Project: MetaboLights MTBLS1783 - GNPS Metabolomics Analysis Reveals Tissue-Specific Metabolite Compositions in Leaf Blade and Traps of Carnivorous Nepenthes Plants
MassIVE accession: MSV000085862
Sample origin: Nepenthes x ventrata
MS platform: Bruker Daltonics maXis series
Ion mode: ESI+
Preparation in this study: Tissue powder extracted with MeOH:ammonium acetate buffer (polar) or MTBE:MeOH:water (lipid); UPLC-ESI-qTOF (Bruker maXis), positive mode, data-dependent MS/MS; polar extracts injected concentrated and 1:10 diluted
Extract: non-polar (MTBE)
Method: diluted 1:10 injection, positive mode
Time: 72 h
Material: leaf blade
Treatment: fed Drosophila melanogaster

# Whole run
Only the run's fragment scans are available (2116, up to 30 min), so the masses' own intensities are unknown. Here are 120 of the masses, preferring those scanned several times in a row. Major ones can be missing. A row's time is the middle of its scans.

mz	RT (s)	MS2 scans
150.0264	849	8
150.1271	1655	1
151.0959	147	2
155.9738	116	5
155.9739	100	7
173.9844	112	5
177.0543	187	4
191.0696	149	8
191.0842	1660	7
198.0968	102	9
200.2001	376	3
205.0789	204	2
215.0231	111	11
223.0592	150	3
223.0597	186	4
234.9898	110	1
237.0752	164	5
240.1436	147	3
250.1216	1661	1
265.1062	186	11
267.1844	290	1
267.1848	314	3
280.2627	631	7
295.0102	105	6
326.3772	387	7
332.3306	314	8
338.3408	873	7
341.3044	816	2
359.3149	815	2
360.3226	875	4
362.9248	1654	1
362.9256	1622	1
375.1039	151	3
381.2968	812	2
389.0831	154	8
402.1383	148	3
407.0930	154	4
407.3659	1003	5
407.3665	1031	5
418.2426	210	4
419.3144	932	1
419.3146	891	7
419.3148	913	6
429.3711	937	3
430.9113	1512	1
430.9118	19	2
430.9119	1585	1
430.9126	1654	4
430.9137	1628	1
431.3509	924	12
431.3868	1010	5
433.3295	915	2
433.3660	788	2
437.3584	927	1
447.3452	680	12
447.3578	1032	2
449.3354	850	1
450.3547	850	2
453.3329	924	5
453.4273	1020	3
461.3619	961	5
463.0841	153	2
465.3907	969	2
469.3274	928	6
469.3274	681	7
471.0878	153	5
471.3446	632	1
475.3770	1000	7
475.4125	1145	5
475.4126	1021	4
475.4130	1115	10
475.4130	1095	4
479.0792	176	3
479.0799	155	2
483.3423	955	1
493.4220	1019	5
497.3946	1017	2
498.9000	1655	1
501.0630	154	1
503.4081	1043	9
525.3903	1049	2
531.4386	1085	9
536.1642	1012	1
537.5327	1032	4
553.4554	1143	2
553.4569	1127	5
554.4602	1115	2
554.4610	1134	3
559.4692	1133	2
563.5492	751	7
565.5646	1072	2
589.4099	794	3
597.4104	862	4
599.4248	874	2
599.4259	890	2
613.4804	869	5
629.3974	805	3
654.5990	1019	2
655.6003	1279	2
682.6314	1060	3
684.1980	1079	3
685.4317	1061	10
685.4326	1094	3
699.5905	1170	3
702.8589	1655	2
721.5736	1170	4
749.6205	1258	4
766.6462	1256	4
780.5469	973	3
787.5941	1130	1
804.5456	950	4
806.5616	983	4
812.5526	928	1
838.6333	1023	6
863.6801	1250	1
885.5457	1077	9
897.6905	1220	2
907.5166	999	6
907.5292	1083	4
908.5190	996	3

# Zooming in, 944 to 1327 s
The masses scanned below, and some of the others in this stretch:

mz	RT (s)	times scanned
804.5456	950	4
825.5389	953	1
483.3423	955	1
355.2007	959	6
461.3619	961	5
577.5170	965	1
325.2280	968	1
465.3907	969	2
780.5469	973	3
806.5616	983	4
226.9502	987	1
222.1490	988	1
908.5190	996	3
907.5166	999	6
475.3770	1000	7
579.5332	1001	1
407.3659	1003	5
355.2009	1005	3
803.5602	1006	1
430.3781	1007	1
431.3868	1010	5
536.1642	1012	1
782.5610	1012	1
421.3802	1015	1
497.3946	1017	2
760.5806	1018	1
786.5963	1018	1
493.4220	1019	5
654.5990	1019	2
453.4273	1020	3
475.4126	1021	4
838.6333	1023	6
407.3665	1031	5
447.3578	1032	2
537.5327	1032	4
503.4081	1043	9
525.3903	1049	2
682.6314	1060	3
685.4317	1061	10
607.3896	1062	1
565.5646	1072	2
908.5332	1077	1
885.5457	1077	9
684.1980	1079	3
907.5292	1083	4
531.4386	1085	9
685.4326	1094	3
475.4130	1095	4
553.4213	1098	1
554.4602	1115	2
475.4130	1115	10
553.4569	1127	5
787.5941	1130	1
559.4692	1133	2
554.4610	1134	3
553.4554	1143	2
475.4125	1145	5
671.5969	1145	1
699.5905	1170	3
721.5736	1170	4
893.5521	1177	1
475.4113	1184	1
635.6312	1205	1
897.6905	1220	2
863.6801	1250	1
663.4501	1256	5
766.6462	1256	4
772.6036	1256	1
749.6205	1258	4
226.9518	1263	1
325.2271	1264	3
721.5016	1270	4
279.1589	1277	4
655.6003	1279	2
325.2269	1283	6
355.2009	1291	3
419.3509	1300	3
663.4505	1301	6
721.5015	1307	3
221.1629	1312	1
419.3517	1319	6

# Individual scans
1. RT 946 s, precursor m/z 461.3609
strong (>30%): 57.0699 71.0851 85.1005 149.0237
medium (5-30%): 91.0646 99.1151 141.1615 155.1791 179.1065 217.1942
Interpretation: Tentatively CC(C)CCCCCCCCOC(=O)c1ccccc1C(=O)OCCCCCCCC(C)C or a related isomer (C29H48O4, [M+H]+). Confidence 0.51. Likely class: Benzene and substituted derivatives.
Fragment ions:
- 57.0699 C4H9+
- 71.0851 C5H11+
- 85.1005 C6H13+
- 149.0237 C8H5O3+
- 155.1791 C11H23+
- 179.1065 C11H15O2+
- 217.1942 C16H25+
Candidates for C29H48O4 [M+H]+, with the chance of each:
- CC(C)CCCCCCCCOC(=O)c1ccccc1C(=O)OCCCCCCCC(C)C: 0.15
- 1-O-decyl 2-O-undecyl benzene-1,2-dicarboxylate, CCCCCCCCCCCOC(=O)c1ccccc1C(=O)OCCCCCCCCCC: 0.08
- CC(C)CCCCCCCCCCOC(=O)c1ccccc1C(=O)OCCCCCC(C)C: 0.05
- 1-O-decyl 2-O-(9-methyldecyl) benzene-1,2-dicarboxylate, CCCCCCCCCCOC(=O)c1ccccc1C(=O)OCCCCCCCCC(C)C: 0.04
- 2-O-(8-methylnonyl) 1-O-undecyl benzene-1,2-dicarboxylate, CCCCCCCCCCCOC(=O)c1ccccc1C(=O)OCCCCCCCC(C)C: 0.03
- none of these: 0.65

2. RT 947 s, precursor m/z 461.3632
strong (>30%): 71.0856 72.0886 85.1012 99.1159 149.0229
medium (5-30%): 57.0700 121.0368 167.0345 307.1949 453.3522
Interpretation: Best ion formula, uncertain: C29H49O4+. A better scan would help confirm this. Confidence 0.90.
Fragment ions:
- 57.0700 C4H9+
- 71.0856 C5H11+
- 85.1012 C6H13+
- 99.1159 C7H15+
- 149.0229 C8H5O3+
- 167.0345 C8H7O4+

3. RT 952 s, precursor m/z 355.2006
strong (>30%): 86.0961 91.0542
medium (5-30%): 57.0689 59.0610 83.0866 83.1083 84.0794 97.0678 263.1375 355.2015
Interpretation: The ion is C21H27N2O3+. A better scan would help confirm this. Confidence 0.91.
Fragment ions:
- 57.0689 C4H9+
- 59.0610 C2H7N2+
- 83.0866 C6H11+
- 84.0794 C5H10N+
- 86.0961 C5H12N+
- 91.0542 C7H7+
- 263.1375 C14H19N2O3+ (C7H8 lost)
- 355.2015 precursor

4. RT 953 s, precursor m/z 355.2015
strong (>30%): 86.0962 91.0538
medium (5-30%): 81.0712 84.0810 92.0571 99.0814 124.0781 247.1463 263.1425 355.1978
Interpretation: Best ion formula, uncertain: C21H27N2O3+. A better scan would help confirm this. Confidence 0.80.
Fragment ions:
- 84.0810 C5H10N+
- 86.0962 C5H12N+
- 91.0538 C7H7+
- 99.0814 C6H11O+
- 247.1463 C19H19+
- 263.1425 C19H19O+ (C2H8N2O2 lost)
- 355.1978 precursor

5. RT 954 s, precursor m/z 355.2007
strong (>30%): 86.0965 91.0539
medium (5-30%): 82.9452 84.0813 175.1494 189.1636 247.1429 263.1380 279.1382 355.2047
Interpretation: The ion is C21H27N2O3+. A better scan would help confirm this. Confidence 0.91.
Fragment ions:
- 84.0813 C5H10N+
- 86.0965 C5H12N+
- 91.0539 C7H7+
- 189.1636 C14H21+
- 247.1429 C14H19N2O2+
- 263.1380 C14H19N2O3+ (C7H8 lost)
- 279.1382 C19H19O2+ (C2H8N2O lost)
- 355.2047 precursor

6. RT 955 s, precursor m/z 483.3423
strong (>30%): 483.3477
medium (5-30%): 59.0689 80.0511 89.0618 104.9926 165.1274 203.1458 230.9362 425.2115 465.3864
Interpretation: The ion is C29H48NaO4+. Another ion of the same compound would help confirm this.

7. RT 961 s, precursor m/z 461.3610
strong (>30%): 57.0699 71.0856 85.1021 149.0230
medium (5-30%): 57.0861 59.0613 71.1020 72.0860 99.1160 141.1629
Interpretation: Tentatively CC(C)CCCCCCCCOC(=O)c1ccccc1C(=O)OCCCCCCCC(C)C or a related isomer (C29H48O4, [M+H]+). Confidence 0.51. Likely class: Benzene and substituted derivatives.
Fragment ions:
- 57.0699 C4H9+
- 71.0856 C5H11+
- 85.1021 C6H13+
- 99.1160 C7H15+
- 141.1629 C10H21+
- 149.0230 C8H5O3+
Candidates for C29H48O4 [M+H]+, with the chance of each:
- CC(C)CCCCCCCCOC(=O)c1ccccc1C(=O)OCCCCCCCC(C)C: 0.16
- 1-O-decyl 2-O-undecyl benzene-1,2-dicarboxylate, CCCCCCCCCCCOC(=O)c1ccccc1C(=O)OCCCCCCCCCC: 0.08
- CC(C)CCCCCCCCCCOC(=O)c1ccccc1C(=O)OCCCCCC(C)C: 0.05
- 1-O-decyl 2-O-(9-methyldecyl) benzene-1,2-dicarboxylate, CCCCCCCCCCOC(=O)c1ccccc1C(=O)OCCCCCCCCC(C)C: 0.04
- 2-O-(8-methylnonyl) 1-O-undecyl benzene-1,2-dicarboxylate, CCCCCCCCCCCOC(=O)c1ccccc1C(=O)OCCCCCCCC(C)C: 0.03
- none of these: 0.64

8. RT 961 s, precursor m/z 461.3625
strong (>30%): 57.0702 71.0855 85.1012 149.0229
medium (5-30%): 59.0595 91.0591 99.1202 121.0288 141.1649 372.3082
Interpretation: C29H49O4+; most likely C29H48O4 as [M+H]+. No structure assigned. A better scan would help confirm this. Confidence 0.74.
Fragment ions:
- 57.0702 C4H9+
- 71.0855 C5H11+
- 85.1012 C6H13+
- 121.0288 C7H5O2+
- 149.0229 C8H5O3+

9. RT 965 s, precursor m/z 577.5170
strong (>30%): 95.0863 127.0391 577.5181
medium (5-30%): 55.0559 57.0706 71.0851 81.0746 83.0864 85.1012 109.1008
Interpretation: The ion is C37H69O4+. Confidence 0.99.
Fragment ions:
- 57.0706 C4H9+
- 71.0851 C5H11+
- 83.0864 C6H11+
- 85.1012 C6H13+
- 95.0863 C7H11+
- 109.1008 C8H13+
- 127.0391 C6H7O3+
- 577.5181 precursor

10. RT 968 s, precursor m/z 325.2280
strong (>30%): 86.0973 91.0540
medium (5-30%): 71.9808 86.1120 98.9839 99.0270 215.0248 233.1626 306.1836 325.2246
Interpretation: [M]+ of C21H29N2O, probably Denatonium, CC[N+](CC)(CC(=O)Nc1c(C)cccc1C)Cc1ccccc1. Confidence 0.85.
Fragment ions:
- 86.0973 C5H12N+
- 91.0540 C7H7+ benzyl/tropylium
- 325.2246 precursor
Candidates for C21H29N2O [M]+, with the chance of each:
- Denatonium, CC[N+](CC)(CC(=O)Nc1c(C)cccc1C)Cc1ccccc1: 0.85
- none of these: 0.15

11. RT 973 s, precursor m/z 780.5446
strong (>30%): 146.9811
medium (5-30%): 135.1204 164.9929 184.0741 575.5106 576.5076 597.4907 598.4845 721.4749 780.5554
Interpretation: A weak lead: PC 34:2, C42H80NO8P, [M+Na]+. Confidence 0.56.
Fragment ions:
- 146.9811 C2H5NaO4P+
- 164.9929 C2H7NaO5P+
- 597.4907 C39H65O4+
- 721.4749 C39H71NaO8P+ (C3H9N lost)
- 780.5554 precursor

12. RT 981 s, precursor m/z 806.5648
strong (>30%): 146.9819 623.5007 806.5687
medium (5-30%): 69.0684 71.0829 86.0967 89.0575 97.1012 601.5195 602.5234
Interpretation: Best ion formula, uncertain: C46H81NO8P+.

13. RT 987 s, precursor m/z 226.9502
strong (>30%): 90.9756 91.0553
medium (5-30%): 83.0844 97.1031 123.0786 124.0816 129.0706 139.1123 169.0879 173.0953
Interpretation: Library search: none. No confident formula.

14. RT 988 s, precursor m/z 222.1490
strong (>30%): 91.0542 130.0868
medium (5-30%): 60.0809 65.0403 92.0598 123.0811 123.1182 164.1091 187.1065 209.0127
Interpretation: Best ion formula, uncertain: C13H20NO2+. Confidence 0.79.
Fragment ions:
- 60.0809 C3H10N+
- 91.0542 C7H7+
- 123.0811 C8H11O+ (C5H9NO lost)
- 130.0868 C6H12NO2+ (C7H8 lost)

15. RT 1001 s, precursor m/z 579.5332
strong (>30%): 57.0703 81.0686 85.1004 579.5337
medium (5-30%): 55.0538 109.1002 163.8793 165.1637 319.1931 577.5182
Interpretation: Best ion formula, uncertain: C37H71O4+.
Fragment ions:
- 55.0538 C4H7+
- 57.0703 C4H9+
- 81.0686 C6H9+
- 85.1004 C6H13+
- 109.1002 C8H13+
- 165.1637 C12H21+
- 579.5337 precursor

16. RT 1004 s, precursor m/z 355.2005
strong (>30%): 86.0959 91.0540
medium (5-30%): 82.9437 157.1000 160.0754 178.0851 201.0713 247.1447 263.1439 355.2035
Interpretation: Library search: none. No confident formula. Low-mass fragments fit 91.0540 C7H7+, 86.0959 C5H12N+.

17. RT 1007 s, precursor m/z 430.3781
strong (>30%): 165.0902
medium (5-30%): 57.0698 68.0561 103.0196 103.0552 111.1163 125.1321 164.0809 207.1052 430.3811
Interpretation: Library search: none. Ranked ion formulas (unconfirmed): C27H48N3O+ 0.26. Low-mass fragments fit 125.1321 C9H17+, 111.1163 C8H15+, 103.0552 C8H7+, 57.0698 C4H9+.

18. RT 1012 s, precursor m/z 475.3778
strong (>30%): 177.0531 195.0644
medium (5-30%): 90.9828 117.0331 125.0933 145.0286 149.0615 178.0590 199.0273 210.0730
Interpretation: Tentatively icosyl (E)-3-(4-hydroxy-3-methoxyphenyl)prop-2-enoate, CCCCCCCCCCCCCCCCCCCCOC(=O)C=Cc1ccc(O)c(OC)c1 or a related isomer (C30H50O4, [M+H]+). Confidence 0.62. Likely class: Cinnamic acids and derivatives.
Fragment ions:
- 117.0331 C8H5O+
- 145.0286 C9H5O2+
- 177.0531 C10H9O3+
- 195.0644 C10H11O4+

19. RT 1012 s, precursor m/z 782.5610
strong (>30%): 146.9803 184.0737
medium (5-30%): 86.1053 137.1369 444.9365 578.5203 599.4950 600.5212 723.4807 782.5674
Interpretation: Probably PC 34:1, C42H82NO8P, as [M+Na]+. Confidence 0.89.
Fragment ions:
- 146.9803 C2H5NaO4P+
- 782.5674 precursor

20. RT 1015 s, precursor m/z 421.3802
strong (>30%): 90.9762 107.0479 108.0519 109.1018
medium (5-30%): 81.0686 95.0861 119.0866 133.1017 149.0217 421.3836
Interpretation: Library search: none. No confident formula. Low-mass fragments fit 133.1017 C10H13+, 119.0866 C9H11+, 109.1018 C8H13+, 95.0861 C7H11+.

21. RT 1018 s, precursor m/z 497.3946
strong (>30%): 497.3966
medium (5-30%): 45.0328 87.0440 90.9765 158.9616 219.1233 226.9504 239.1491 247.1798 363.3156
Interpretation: The ion is C31H54NaO3+. Another ion of the same compound would help confirm this.

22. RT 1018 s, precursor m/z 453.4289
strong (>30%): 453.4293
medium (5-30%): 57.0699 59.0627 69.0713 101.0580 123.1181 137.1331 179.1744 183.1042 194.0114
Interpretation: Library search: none. No confident formula. Low-mass fragments fit 137.1331 C10H17+, 57.0699 C4H9+.

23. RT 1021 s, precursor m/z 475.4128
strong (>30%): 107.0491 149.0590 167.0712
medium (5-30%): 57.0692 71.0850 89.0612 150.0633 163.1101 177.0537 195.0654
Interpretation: Tentatively octadecyl 3-(3-tert-butyl-4-hydroxyphenyl)propanoate, CCCCCCCCCCCCCCCCCCOC(=O)CCc1ccc(O)c(C(C)(C)C)c1 or a related isomer (C31H54O3, [M+H]+). Confidence 0.52. Likely class: Fatty Acyls.
Fragment ions:
- 57.0692 C4H9+
- 71.0850 C5H11+
- 107.0491 C7H7O+
- 149.0590 C9H9O2+
- 167.0712 C9H11O3+
Candidates for C31H54O3 [M+H]+, with the chance of each:
- octadecyl 3-(3-tert-butyl-4-hydroxyphenyl)propanoate, CCCCCCCCCCCCCCCCCCOC(=O)CCc1ccc(O)c(C(C)(C)C)c1: 0.40
- tetradecyl 3-(3,5-ditert-butyl-4-hydroxyphenyl)propanoate, CCCCCCCCCCCCCCOC(=O)CCc1cc(C(C)(C)C)c(O)c(C(C)(C)C)c1: 0.04
- none of these: 0.56

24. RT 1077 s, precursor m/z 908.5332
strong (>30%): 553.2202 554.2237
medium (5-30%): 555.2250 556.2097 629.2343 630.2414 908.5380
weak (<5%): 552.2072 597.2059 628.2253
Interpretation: Best ion formula, uncertain: C55H72N4NaO6+. The selected precursor is its M+1 isotope peak. Confidence 0.67.

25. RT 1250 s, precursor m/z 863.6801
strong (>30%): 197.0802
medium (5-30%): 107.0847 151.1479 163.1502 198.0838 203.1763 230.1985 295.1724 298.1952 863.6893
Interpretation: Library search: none. No confident formula. Low-mass fragments fit 151.1479 C11H19+.

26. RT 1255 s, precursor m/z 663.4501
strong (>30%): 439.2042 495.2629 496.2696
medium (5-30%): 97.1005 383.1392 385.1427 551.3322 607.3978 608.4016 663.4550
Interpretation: C42H64O4P+; most likely C42H63O4P as [M+H]+. No structure assigned. Confidence 0.83. Likely class: Organic phosphoric acids and derivatives.
Fragment ions:
- 97.1005 C7H13+
- 383.1392 C22H24O4P+
- 439.2042 C26H32O4P+
- 495.2629 C30H40O4P+
- 496.2696 C30H41O4P+•
- 608.4016 C38H57O4P+•
- 663.4550 precursor
Candidates for C42H63O4P [M+H]+, with the chance of each:
- Tris(2,4-di-tert-butylphenyl)phosphate, CC(C)(C)c1ccc(OP(=O)(Oc2ccc(C(C)(C)C)cc2C(C)(C)C)Oc2ccc(C(C)(C)C)cc2C(C)(C)C)c(C(C)(C)C)c1: 0.43
- tris(2,6-ditert-butylphenyl) phosphate, CC(C)(C)c1cccc(C(C)(C)C)c1OP(=O)(Oc1c(C(C)(C)C)cccc1C(C)(C)C)Oc1c(C(C)(C)C)cccc1C(C)(C)C: 0.11
- tris(2,5-ditert-butylphenyl) phosphate, CC(C)(C)c1ccc(C(C)(C)C)c(OP(=O)(Oc2cc(C(C)(C)C)ccc2C(C)(C)C)Oc2cc(C(C)(C)C)ccc2C(C)(C)C)c1: 0.07
- tris(2,3-ditert-butylphenyl) phosphate, CC(C)(C)c1cccc(OP(=O)(Oc2cccc(C(C)(C)C)c2C(C)(C)C)Oc2cccc(C(C)(C)C)c2C(C)(C)C)c1C(C)(C)C: 0.05
- none of these: 0.34

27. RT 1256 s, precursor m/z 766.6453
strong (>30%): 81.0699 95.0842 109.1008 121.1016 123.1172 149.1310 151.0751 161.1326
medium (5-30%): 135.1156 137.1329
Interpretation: Tentatively Plastoquinone, CC(C)=CCCC(C)=CCCC(C)=CCCC(C)=CCCC(C)=CCCC(C)=CCCC(C)=CCCC(C)=CCCC(C)=CCC1=CC(=O)C(C)=C(C)C1=O (C53H80O2, [M+NH4]+). Confidence 0.64. Likely class: Prenol lipids.
Fragment ions:
- 81.0699 C6H9+
- 95.0842 C7H11+
- 109.1008 C8H13+
- 121.1016 C9H13+
- 123.1172 C9H15+
- 135.1156 C10H15+
- 137.1329 C10H17+
- 149.1310 C11H17+
- 151.0751 C9H11O2+
- 161.1326 C12H17+
Candidates for C53H80O2 [M+NH4]+, with the chance of each:
- Plastoquinone, CC(C)=CCCC(C)=CCCC(C)=CCCC(C)=CCCC(C)=CCCC(C)=CCCC(C)=CCCC(C)=CCCC(C)=CCC1=CC(=O)C(C)=C(C)C1=O: 0.64
- none of these: 0.36

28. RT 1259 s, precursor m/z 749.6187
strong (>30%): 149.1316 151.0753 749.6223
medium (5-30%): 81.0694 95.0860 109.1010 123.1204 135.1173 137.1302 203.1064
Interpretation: Elutes with scan 27, and the two masses fit one molecule, C53H80O2, as [M+NH4]+ there and [M+H]+ here. So this ion is probably C53H81O2+.
Fragment ions:
- 81.0694 C6H9+
- 95.0860 C7H11+
- 109.1010 C8H13+
- 135.1173 C10H15+
- 149.1316 C11H17+
- 151.0753 C9H11O2+
- 203.1064 C13H15O2+
- 749.6223 precursor
Candidates for C53H80O2 [M+H]+, with the chance of each:
- Plastoquinone, CC(C)=CCCC(C)=CCCC(C)=CCCC(C)=CCCC(C)=CCCC(C)=CCCC(C)=CCCC(C)=CCCC(C)=CCC1=CC(=O)C(C)=C(C)C1=O: 0.27
- CC(C)=CCCC(C)=CCCC(C)=CCCC(C)=CCCC(C)=CCCC=C(C)CCC(C)=CCCC(C)=CCCC(C)=CCC1=CC(=O)C(C)=C(C)C1=O: 0.03
- CC(C)=CCCC(C)=CCCC(C)=CCCC(C)=CCCC(C)=CCCC(C)=CCCC(C)=CCCC(C)=CCCC(C)=CCCC1=CC(=O)C=C(C)C1=O: 0.03
- none of these: 0.67

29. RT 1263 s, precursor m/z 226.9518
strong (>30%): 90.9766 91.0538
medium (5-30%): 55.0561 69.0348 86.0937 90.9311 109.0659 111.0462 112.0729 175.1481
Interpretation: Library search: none. No confident formula.

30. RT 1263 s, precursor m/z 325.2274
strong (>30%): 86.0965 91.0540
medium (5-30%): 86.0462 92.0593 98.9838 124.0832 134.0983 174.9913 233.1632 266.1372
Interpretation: [M]+ of C21H29N2O, probably Denatonium, CC[N+](CC)(CC(=O)Nc1c(C)cccc1C)Cc1ccccc1. Confidence 0.85. Likely class: Carboxylic acids and derivatives.
Fragment ions:
- 86.0965 C5H12N+
- 91.0540 C7H7+ benzyl/tropylium
- 233.1632 C14H21N2O+ (C7H8 lost)
Candidates for C21H29N2O [M]+, with the chance of each:
- Denatonium, CC[N+](CC)(CC(=O)Nc1c(C)cccc1C)Cc1ccccc1: 0.85
- none of these: 0.15

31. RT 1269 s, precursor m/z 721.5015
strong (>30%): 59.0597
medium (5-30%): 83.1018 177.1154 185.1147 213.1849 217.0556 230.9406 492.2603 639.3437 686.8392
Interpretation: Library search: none. No confident formula. Low-mass fragments fit 59.0597 C2H7N2+.

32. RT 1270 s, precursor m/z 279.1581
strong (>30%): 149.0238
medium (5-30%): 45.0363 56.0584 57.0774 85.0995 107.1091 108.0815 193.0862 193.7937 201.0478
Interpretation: C16H23O4+; most likely C16H22O4 as [M+H]+. No structure assigned. Confidence 0.82. Likely class: Benzene and substituted derivatives.
Fragment ions:
- 149.0238 C8H5O3+
- 193.0862 C11H13O3+ (C5H10O lost)
Candidates for C16H22O4 [M+H]+, with the chance of each:
- Dibutyl phthalate, CCCCOC(=O)c1ccccc1C(=O)OCCCC: 0.12
- Octyl hydrogen phthalate, CCCCCCCCOC(=O)c1ccccc1C(=O)O: 0.06
- Diisobutyl phthalate, CC(C)COC(=O)c1ccccc1C(=O)OCC(C)C: 0.04
- none of these: 0.78

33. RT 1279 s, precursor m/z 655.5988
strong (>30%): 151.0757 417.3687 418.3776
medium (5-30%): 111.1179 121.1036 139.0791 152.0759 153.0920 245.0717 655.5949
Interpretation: Best ion formula, uncertain: C44H79O3+.

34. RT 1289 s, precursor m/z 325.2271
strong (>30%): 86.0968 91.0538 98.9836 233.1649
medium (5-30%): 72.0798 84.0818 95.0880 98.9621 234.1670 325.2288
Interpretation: [M]+ of C21H29N2O, probably Denatonium, CC[N+](CC)(CC(=O)Nc1c(C)cccc1C)Cc1ccccc1. Confidence 0.84. Likely class: Carboxylic acids and derivatives.
Fragment ions:
- 72.0798 C4H10N+
- 84.0818 C5H10N+
- 86.0968 C5H12N+
- 91.0538 C7H7+ benzyl/tropylium
- 233.1649 C14H21N2O+ (C7H8 lost)
- 325.2288 precursor
Candidates for C21H29N2O [M]+, with the chance of each:
- Denatonium, CC[N+](CC)(CC(=O)Nc1c(C)cccc1C)Cc1ccccc1: 0.84
- none of these: 0.16

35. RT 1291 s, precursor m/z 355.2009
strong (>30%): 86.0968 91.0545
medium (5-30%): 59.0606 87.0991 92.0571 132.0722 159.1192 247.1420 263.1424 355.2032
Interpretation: Best ion formula, uncertain: C21H27N2O3+. A better scan would help confirm this. Confidence 0.88.
Fragment ions:
- 59.0606 C2H7N2+
- 86.0968 C5H12N+
- 91.0545 C7H7+
- 247.1420 C14H19N2O2+
- 263.1424 C19H19O+ (C2H8N2O2 lost)
- 355.2032 precursor

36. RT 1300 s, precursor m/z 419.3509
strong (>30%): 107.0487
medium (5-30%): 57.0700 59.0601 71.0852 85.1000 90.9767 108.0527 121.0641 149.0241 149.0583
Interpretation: C27H47O3+; most likely C27H46O3 as [M+H]+. No structure assigned. Confidence 0.93. Likely class: Fatty Acyls.
Fragment ions:
- 57.0700 C4H9+
- 71.0852 C5H11+
- 85.1000 C6H13+
- 107.0487 C7H7O+
- 121.0641 C8H9O+
- 149.0583 C9H9O2+
Candidates for C27H46O3 [M+H]+, with the chance of each:
- octadecyl 3-(4-hydroxyphenyl)propanoate, CCCCCCCCCCCCCCCCCCOC(=O)CCc1ccc(O)cc1: 0.29
- none of these: 0.71

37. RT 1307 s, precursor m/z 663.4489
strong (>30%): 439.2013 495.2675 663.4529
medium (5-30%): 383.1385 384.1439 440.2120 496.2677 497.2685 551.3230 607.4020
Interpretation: C42H64O4P+; most likely C42H63O4P as [M+H]+. No structure assigned. Confidence 0.83. Likely class: Organic phosphoric acids and derivatives.
Fragment ions:
- 383.1385 C22H24O4P+
- 439.2013 C26H32O4P+
- 440.2120 C26H33O4P+•
- 495.2675 C30H40O4P+
- 663.4529 precursor
Candidates for C42H63O4P [M+H]+, with the chance of each:
- Tris(2,4-di-tert-butylphenyl)phosphate, CC(C)(C)c1ccc(OP(=O)(Oc2ccc(C(C)(C)C)cc2C(C)(C)C)Oc2ccc(C(C)(C)C)cc2C(C)(C)C)c(C(C)(C)C)c1: 0.32
- tris(2,6-ditert-butylphenyl) phosphate, CC(C)(C)c1cccc(C(C)(C)C)c1OP(=O)(Oc1c(C(C)(C)C)cccc1C(C)(C)C)Oc1c(C(C)(C)C)cccc1C(C)(C)C: 0.06
- tris(2,5-ditert-butylphenyl) phosphate, CC(C)(C)c1ccc(C(C)(C)C)c(OP(=O)(Oc2cc(C(C)(C)C)ccc2C(C)(C)C)Oc2cc(C(C)(C)C)ccc2C(C)(C)C)c1: 0.05
- tris(2,3-ditert-butylphenyl) phosphate, CC(C)(C)c1cccc(OP(=O)(Oc2cccc(C(C)(C)C)c2C(C)(C)C)Oc2cccc(C(C)(C)C)c2C(C)(C)C)c1C(C)(C)C: 0.04
- none of these: 0.53

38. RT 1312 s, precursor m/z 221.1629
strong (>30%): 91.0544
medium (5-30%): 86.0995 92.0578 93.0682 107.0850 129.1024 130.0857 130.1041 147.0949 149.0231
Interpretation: Best ion formula, uncertain: C13H21N2O+. This spectrum alone may not be enough to confirm it. Confidence 0.80.
Fragment ions:
- 91.0544 C7H7+
- 107.0850 C8H11+
- 129.1024 C6H13N2O+ (C7H8 lost)

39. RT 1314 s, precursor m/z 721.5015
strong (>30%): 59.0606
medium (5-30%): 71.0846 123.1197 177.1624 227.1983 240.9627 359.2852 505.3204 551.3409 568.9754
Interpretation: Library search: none. No confident formula. Low-mass fragments fit 71.0846 C5H11+, 59.0606 C2H7N2+.

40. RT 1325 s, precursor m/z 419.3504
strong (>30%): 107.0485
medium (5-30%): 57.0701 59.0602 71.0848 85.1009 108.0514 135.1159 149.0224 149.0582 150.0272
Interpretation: C27H47O3+; most likely C27H46O3 as [M+H]+. No structure assigned. Confidence 0.92. Likely class: Fatty Acyls. A better scan would help confirm this.
Fragment ions:
- 57.0701 C4H9+
- 71.0848 C5H11+
- 85.1009 C6H13+
- 107.0485 C7H7O+
- 135.1159 C10H15+
Candidates for C27H46O3 [M+H]+, with the chance of each:
- octadecyl 3-(4-hydroxyphenyl)propanoate, CCCCCCCCCCCCCCCCCCOC(=O)CCc1ccc(O)cc1: 0.26
- none of these: 0.74

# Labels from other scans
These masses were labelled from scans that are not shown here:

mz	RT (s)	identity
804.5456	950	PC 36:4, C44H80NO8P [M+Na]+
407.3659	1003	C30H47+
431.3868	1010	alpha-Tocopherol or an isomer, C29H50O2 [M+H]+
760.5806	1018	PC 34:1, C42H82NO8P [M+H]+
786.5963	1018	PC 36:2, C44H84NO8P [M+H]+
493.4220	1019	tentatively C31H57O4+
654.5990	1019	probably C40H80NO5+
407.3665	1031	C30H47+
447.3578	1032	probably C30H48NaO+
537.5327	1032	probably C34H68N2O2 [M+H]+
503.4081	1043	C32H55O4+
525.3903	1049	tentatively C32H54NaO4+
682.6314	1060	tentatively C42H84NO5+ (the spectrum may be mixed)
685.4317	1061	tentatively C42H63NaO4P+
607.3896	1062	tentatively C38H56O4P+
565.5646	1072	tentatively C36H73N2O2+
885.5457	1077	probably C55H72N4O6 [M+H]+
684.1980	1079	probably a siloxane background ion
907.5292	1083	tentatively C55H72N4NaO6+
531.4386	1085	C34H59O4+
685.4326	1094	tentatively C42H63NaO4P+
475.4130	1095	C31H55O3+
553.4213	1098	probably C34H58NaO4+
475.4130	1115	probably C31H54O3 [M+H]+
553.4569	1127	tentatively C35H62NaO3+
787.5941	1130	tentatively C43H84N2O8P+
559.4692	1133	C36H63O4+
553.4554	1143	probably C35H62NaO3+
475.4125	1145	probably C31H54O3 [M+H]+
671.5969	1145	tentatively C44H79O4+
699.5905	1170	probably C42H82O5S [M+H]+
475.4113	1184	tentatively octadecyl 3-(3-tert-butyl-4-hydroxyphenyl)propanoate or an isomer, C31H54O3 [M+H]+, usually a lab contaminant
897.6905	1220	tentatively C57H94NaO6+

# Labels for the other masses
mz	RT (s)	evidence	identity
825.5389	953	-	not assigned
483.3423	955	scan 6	probably C29H48NaO4+
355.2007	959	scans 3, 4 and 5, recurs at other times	probably C21H27N2O3+ (perhaps background, or a peak's tail)
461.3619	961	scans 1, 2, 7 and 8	tentatively CC(C)CCCCCCCCOC(=O)c1ccccc1C(=O)OCCCCCCCC(C)C or an isomer, C29H48O4 [M+H]+, usually a lab contaminant
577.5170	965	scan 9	C37H69O4+
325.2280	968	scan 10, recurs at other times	likely Denatonium, C21H29N2O [M]+, usually a lab contaminant (perhaps background, or a peak's tail)
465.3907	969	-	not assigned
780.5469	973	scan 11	tentatively PC 34:2, C42H80NO8P [M+Na]+
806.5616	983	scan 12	tentatively C46H81NO8P+
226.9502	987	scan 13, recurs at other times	not assigned (perhaps background, or a peak's tail)
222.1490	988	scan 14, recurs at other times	tentatively C13H20NO2+ (perhaps background, or a peak's tail)
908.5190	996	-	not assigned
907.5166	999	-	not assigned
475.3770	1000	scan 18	tentatively icosyl (E)-3-(4-hydroxy-3-methoxyphenyl)prop-2-enoate or an isomer, C30H50O4 [M+H]+
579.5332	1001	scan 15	tentatively C37H71O4+
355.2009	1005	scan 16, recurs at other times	not assigned (perhaps background, or a peak's tail)
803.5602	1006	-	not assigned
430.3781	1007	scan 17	not assigned
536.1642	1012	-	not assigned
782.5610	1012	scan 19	likely PC 34:1, C42H82NO8P [M+Na]+
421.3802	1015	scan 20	not assigned
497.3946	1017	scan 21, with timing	probably [M+Na]+ of the molecule that gives 475.4126 (C31H54O3), usually a lab contaminant
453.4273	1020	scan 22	not assigned
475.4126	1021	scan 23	tentatively octadecyl 3-(3-tert-butyl-4-hydroxyphenyl)propanoate or an isomer, C31H54O3 [M+H]+, usually a lab contaminant
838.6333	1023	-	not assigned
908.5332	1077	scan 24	perhaps an isotope peak of C55H72N4NaO6+
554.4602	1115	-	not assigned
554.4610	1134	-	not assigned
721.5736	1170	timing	probably [M+Na]+ of the molecule that gives 699.5905 (C42H82O5S)
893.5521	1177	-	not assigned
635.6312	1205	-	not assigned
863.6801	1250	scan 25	not assigned
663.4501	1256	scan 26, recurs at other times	probably C42H63O4P [M+H]+ (perhaps background, or a peak's tail)
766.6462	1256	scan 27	tentatively Plastoquinone, C53H80O2 [M+NH4]+
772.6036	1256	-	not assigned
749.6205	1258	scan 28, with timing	probably [M+H]+ of the molecule that gives 766.6462 (tentatively Plastoquinone)
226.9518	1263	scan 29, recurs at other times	not assigned (perhaps background, or a peak's tail)
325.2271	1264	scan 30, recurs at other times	likely Denatonium, C21H29N2O [M]+, usually a lab contaminant (perhaps background, or a peak's tail)
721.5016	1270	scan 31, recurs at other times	not assigned (perhaps background, or a peak's tail)
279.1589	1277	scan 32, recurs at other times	probably C16H22O4 [M+H]+ (perhaps background, or a peak's tail)
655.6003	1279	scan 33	tentatively C44H79O3+
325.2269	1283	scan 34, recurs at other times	likely Denatonium, C21H29N2O [M]+, usually a lab contaminant (perhaps background, or a peak's tail)
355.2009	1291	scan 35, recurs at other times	tentatively C21H27N2O3+ (perhaps background, or a peak's tail)
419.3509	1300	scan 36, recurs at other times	probably C27H46O3 [M+H]+ (perhaps background, or a peak's tail)
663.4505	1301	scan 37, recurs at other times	probably C42H63O4P [M+H]+ (perhaps background, or a peak's tail)
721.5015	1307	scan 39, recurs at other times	not assigned (perhaps background, or a peak's tail)
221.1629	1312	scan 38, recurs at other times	tentatively C13H21N2O+ (perhaps background, or a peak's tail)
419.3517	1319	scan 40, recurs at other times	probably C27H46O3 [M+H]+ (perhaps background, or a peak's tail)

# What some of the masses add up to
- At 1021 s, 2 masses probably come from one molecule, tentatively octadecyl 3-(3-tert-butyl-4-hydroxyphenyl)propanoate or an isomer (C31H54O3), usually a lab contaminant: 475.4126 [M+H]+ and 497.3946 [M+Na]+.
- At 1170 s, 2 masses probably come from one molecule, C42H82O5S: 699.5905 [M+H]+ and 721.5736 [M+Na]+.
- At 1256 s, 2 masses probably come from one molecule, tentatively Plastoquinone (C53H80O2): 766.6462 [M+NH4]+ and 749.6205 [M+H]+.